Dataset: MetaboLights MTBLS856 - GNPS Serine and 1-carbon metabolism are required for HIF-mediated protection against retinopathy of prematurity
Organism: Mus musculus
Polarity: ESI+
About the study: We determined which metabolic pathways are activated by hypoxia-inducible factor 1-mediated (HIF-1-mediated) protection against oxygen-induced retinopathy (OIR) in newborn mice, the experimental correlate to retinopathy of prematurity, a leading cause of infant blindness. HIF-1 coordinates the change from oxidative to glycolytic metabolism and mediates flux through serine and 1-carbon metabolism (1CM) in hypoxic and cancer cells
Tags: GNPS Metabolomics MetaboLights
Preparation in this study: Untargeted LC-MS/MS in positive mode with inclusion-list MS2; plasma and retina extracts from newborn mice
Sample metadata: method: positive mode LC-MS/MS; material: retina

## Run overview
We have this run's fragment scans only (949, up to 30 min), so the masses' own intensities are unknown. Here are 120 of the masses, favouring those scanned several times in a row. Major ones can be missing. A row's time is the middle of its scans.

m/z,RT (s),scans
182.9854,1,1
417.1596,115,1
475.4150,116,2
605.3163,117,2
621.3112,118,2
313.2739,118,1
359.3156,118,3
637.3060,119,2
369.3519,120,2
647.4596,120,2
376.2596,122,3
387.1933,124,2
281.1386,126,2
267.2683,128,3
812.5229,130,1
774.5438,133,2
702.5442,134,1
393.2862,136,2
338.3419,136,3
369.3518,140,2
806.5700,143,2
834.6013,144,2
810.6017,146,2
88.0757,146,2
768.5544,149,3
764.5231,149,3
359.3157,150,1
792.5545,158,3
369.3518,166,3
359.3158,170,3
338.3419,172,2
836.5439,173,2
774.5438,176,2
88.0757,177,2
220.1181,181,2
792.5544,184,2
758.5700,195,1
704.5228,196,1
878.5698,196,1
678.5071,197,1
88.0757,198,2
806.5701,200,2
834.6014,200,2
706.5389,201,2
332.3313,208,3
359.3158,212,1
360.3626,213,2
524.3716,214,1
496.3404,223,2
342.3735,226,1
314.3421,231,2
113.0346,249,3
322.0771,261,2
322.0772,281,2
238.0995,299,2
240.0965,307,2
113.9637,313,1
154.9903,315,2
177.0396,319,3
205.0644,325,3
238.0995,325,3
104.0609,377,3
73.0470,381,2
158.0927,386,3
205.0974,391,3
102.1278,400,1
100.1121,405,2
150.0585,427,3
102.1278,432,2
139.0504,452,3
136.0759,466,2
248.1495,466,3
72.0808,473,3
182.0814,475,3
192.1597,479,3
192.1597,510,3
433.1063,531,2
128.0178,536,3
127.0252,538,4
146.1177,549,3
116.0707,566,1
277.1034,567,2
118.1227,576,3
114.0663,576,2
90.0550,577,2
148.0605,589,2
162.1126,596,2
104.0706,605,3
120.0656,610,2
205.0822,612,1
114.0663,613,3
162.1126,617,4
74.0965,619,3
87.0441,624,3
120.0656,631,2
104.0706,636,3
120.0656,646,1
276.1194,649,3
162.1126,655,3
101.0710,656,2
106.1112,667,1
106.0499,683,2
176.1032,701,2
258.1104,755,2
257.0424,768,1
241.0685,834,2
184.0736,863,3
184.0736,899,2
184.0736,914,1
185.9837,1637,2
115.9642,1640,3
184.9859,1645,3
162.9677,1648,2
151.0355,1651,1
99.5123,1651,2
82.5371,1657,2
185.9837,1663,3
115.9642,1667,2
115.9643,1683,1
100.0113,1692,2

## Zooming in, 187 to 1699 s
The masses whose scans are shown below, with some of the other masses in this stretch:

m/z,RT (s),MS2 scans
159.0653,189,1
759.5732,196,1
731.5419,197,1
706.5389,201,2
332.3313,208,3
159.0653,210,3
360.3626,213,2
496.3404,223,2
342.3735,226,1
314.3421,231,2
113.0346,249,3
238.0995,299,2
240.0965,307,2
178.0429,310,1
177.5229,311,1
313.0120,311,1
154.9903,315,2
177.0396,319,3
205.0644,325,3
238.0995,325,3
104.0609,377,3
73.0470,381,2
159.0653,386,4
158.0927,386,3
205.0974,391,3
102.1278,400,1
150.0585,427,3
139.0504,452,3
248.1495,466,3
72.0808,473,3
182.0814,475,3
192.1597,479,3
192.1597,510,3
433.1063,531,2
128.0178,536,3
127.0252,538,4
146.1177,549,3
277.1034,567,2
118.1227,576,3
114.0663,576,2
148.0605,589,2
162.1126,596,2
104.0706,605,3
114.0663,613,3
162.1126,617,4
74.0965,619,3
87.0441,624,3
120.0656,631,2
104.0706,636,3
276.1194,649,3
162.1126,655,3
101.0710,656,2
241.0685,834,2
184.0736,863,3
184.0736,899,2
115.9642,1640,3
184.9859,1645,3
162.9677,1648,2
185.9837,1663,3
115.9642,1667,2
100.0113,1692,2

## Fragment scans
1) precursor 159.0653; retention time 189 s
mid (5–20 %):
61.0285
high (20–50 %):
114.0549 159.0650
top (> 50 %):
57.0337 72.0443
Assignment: C7H11O4+; most likely C7H10O4 as [M+H]+. No structure assigned.
Peaks:
57.0337: C3H5O+
61.0285: C2H5O2+
159.0650: precursor
Possible structures for C7H10O4 [M+H]+ (probability):
[(E)-3-acetyloxyprop-2-enyl] acetate, CC(=O)OC=CCOC(C)=O 0.10
oxiran-2-ylmethyl 2-methyloxirane-2-carboxylate, CC1(C(=O)OCC2CO2)CO1 0.04
something else 0.86

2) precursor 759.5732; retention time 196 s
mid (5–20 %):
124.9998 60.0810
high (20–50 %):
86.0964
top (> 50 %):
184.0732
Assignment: [M+H]+ of PC 34:2, C42H80NO8P. The selected precursor is its M+1 isotope peak.

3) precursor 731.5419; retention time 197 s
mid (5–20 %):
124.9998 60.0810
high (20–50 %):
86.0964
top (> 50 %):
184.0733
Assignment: Composition C40H77NO8P+; not identified further. Class: Glycerophospholipids. The selected precursor is its M+1 isotope peak.

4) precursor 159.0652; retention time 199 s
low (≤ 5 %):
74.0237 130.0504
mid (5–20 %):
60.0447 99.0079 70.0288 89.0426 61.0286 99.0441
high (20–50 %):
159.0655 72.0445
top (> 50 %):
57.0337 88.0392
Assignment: Best ion formula, uncertain: C7H11O4+.

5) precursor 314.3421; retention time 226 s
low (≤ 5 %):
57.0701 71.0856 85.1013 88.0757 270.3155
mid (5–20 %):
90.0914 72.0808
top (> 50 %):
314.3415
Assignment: Likely hexadecyl-(2-hydroxyethyl)-dimethylazanium, CCCCCCCCCCCCCCCC[N+](C)(C)CCO or a close isomer (C20H44NO, [M]+). Class: Organonitrogen compounds.
Peaks:
57.0701: C4H9+
71.0856: C5H11+
72.0808: C4H10N+
85.1013: C6H13+
88.0757: C4H10NO+
90.0914: C4H12NO+
270.3155: C18H40N+
314.3415: precursor

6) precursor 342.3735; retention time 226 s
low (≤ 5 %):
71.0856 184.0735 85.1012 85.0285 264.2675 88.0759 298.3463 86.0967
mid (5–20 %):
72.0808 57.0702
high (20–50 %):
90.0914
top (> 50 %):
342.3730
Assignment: Tentatively 2-hydroxyethyl-dimethyl-octadecylazanium, CCCCCCCCCCCCCCCCCC[N+](C)(C)CCO or a related isomer (C22H48NO, [M]+). Class: Organonitrogen compounds.
Peaks:
57.0702: C4H9+
71.0856: C5H11+
72.0808: C4H10N+
85.1012: C6H13+
86.0967: C5H12N+
88.0759: C4H10NO+
90.0914: C4H12NO+
298.3463: C20H44N+
342.3730: precursor

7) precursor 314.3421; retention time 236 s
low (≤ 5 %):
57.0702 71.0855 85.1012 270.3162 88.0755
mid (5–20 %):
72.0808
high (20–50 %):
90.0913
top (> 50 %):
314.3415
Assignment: Likely hexadecyl-(2-hydroxyethyl)-dimethylazanium, CCCCCCCCCCCCCCCC[N+](C)(C)CCO or a close isomer (C20H44NO, [M]+). Class: Organonitrogen compounds.
Peaks:
57.0702: C4H9+
71.0855: C5H11+
72.0808: C4H10N+
85.1012: C6H13+
88.0755: C4H10NO+
90.0913: C4H12NO+
270.3162: C18H40N+
314.3415: precursor

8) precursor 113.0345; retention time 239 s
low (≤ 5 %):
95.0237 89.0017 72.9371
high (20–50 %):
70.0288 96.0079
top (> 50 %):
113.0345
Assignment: [M+H]+ of C4H4N2O2, probably Uracil, O=c1cc[nH]c(=O)[nH]1. Class: Diazines.
Peaks:
70.0288: C3H4NO+
95.0237: C4H3N2O+
96.0079: C4H2NO2+
113.0345: precursor
Possible structures for C4H4N2O2 [M+H]+ (probability):
Uracil, O=c1cc[nH]c(=O)[nH]1 0.79
something else 0.21

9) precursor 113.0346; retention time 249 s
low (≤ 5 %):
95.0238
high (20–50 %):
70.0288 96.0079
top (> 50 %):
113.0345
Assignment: [M+H]+ of C4H4N2O2, probably Uracil, O=c1cc[nH]c(=O)[nH]1. Class: Diazines.
Peaks:
70.0288: C3H4NO+
95.0238: C4H3N2O+
96.0079: C4H2NO2+
113.0345: precursor
Possible structures for C4H4N2O2 [M+H]+ (probability):
Uracil, O=c1cc[nH]c(=O)[nH]1 0.80
something else 0.20

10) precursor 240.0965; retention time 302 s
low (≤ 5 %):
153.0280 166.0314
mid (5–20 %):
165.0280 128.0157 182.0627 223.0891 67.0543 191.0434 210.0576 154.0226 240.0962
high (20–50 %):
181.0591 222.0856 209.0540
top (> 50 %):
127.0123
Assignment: Composition C13H17ClNO+; not identified further. The selected precursor is its M+2 isotope peak.

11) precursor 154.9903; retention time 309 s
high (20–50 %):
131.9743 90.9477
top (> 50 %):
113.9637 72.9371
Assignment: Reads as inorganic or metal-containing ion.

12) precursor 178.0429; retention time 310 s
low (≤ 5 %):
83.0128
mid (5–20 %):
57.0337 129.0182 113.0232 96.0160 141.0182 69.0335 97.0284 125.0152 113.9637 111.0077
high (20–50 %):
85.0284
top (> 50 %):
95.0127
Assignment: [M+H]+ of C6H8O6, probably Ascorbic acid, O=C1OC(C(O)CO)C(O)=C1O. Class: Dihydrofurans. The selected precursor is its M+1 isotope peak.

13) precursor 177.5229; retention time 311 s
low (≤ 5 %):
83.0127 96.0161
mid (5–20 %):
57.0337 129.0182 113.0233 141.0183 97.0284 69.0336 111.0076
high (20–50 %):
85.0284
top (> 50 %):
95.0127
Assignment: No confident match or formula.

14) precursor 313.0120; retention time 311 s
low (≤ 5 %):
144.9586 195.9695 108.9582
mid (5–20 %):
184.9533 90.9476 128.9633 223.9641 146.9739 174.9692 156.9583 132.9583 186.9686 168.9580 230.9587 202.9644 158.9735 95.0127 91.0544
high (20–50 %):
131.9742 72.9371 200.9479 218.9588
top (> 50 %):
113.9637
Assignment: Reads as inorganic or metal-containing ion.

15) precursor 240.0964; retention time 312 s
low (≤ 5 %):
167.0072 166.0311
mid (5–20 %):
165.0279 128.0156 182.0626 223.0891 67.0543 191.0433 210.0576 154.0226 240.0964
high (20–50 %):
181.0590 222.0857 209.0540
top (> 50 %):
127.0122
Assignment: Composition C13H17ClNO+; not identified further. The selected precursor is its M+2 isotope peak.

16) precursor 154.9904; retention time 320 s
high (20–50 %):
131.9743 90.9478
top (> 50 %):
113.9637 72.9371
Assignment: Reads as inorganic or metal-containing ion.

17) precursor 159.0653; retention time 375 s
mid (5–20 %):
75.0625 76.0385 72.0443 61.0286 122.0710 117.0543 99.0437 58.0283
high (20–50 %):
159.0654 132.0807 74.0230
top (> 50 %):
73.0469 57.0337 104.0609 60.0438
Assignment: Best ion formula, uncertain: C7H11O4+. Much of the strong signal is not assigned to this ion.

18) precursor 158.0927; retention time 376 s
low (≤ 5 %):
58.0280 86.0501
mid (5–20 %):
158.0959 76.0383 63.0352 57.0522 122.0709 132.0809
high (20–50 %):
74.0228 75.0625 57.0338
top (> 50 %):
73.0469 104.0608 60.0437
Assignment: Mass differences fit 3 H2O to 104.0608. Fragments with one fitting formula: 57.0338 C3H5O+.

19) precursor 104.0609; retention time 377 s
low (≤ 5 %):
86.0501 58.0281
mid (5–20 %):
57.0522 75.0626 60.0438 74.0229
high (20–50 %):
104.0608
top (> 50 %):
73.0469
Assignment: Reads as siloxane background ion.

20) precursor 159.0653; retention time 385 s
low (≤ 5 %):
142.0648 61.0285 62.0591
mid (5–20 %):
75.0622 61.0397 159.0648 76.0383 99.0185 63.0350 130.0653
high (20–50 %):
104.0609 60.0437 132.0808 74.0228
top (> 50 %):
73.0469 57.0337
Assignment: Best ion formula, uncertain: C7H11O4+. Much of the strong signal is not assigned to this ion.

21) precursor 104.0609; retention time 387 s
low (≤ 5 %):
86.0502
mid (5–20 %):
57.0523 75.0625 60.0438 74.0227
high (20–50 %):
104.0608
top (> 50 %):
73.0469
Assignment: Reads as siloxane background ion.

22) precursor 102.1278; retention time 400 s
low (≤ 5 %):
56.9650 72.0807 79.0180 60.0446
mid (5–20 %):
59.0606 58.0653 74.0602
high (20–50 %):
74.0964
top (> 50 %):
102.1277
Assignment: Tentatively Triethylamine, CCN(CC)CC (C6H15N, [M+H]+). Class: Organonitrogen compounds.
Peaks:
58.0653: C3H8N+
72.0807: C4H10N+
74.0964: C4H12N+
102.1277: precursor
Possible structures for C6H15N [M+H]+ (probability):
Triethylamine, CCN(CC)CC 0.56
N,N-dimethylbutylamine, CCCCN(C)C 0.04
hexylamine, CCCCCCN 0.03
something else 0.37

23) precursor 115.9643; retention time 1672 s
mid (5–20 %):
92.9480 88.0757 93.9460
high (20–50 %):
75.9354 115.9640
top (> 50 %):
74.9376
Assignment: Reads as inorganic or metal-containing ion.

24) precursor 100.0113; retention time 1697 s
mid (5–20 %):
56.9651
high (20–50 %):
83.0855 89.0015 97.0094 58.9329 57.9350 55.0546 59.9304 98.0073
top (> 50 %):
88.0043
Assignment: Unassigned.

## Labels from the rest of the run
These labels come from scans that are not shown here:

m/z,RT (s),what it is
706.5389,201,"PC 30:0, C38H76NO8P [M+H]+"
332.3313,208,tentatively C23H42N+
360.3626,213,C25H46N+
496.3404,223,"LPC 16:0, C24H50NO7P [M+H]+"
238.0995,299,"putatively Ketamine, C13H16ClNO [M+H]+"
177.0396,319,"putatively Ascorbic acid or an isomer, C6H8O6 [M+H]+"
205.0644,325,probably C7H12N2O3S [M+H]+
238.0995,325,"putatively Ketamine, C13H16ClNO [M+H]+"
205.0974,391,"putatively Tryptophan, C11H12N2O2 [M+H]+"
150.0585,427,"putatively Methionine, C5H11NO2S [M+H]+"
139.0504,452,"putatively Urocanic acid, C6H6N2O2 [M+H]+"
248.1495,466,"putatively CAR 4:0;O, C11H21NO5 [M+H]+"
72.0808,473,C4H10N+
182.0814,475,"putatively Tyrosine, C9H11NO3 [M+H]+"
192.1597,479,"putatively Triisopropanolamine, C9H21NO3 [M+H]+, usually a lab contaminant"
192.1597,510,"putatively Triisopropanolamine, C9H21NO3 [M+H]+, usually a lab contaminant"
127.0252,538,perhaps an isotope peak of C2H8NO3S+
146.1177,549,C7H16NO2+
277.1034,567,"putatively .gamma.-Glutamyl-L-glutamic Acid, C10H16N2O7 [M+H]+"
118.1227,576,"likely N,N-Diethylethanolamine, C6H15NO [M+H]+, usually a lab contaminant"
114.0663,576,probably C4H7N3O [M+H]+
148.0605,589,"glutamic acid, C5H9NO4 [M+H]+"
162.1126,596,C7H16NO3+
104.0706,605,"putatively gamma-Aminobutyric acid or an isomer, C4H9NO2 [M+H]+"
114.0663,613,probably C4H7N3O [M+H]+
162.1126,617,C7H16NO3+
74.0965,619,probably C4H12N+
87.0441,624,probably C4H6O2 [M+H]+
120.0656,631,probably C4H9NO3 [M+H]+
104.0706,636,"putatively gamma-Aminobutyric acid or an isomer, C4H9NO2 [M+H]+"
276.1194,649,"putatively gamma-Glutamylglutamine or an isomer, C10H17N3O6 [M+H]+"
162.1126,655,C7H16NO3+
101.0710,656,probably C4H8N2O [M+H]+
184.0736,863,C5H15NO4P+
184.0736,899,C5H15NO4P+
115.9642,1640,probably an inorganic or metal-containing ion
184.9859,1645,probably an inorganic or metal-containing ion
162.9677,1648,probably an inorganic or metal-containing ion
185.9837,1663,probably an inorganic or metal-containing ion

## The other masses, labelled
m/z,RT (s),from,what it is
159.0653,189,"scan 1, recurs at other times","probably C7H10O4 [M+H]+ (perhaps background, or a peak's tail)"
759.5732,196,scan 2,perhaps an isotope peak of C42H81NO8P+
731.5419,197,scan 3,perhaps an isotope peak of C40H77NO8P+
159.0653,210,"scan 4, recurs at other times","tentatively C7H11O4+ (perhaps background, or a peak's tail)"
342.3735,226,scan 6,"tentatively 2-hydroxyethyl-dimethyl-octadecylazanium or an isomer, C22H48NO [M]+, usually a lab contaminant"
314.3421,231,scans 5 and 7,"likely hexadecyl-(2-hydroxyethyl)-dimethylazanium or an isomer, C20H44NO [M]+, usually a lab contaminant"
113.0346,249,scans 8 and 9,"likely Uracil, C4H4N2O2 [M+H]+"
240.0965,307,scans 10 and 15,perhaps an isotope peak of C13H17ClNO+
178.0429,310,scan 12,perhaps an isotope peak of C6H9O6+
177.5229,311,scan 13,unknown
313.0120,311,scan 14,probably an inorganic or metal-containing ion
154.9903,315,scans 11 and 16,probably an inorganic or metal-containing ion
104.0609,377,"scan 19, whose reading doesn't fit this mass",unknown
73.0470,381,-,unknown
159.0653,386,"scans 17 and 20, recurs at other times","tentatively C7H11O4+ (the spectrum may be mixed) (perhaps background, or a peak's tail)"
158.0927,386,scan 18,unknown
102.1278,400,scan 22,"tentatively Triethylamine, C6H15N [M+H]+, usually a lab contaminant"
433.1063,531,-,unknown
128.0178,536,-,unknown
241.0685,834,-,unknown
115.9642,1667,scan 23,probably an inorganic or metal-containing ion
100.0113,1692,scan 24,unknown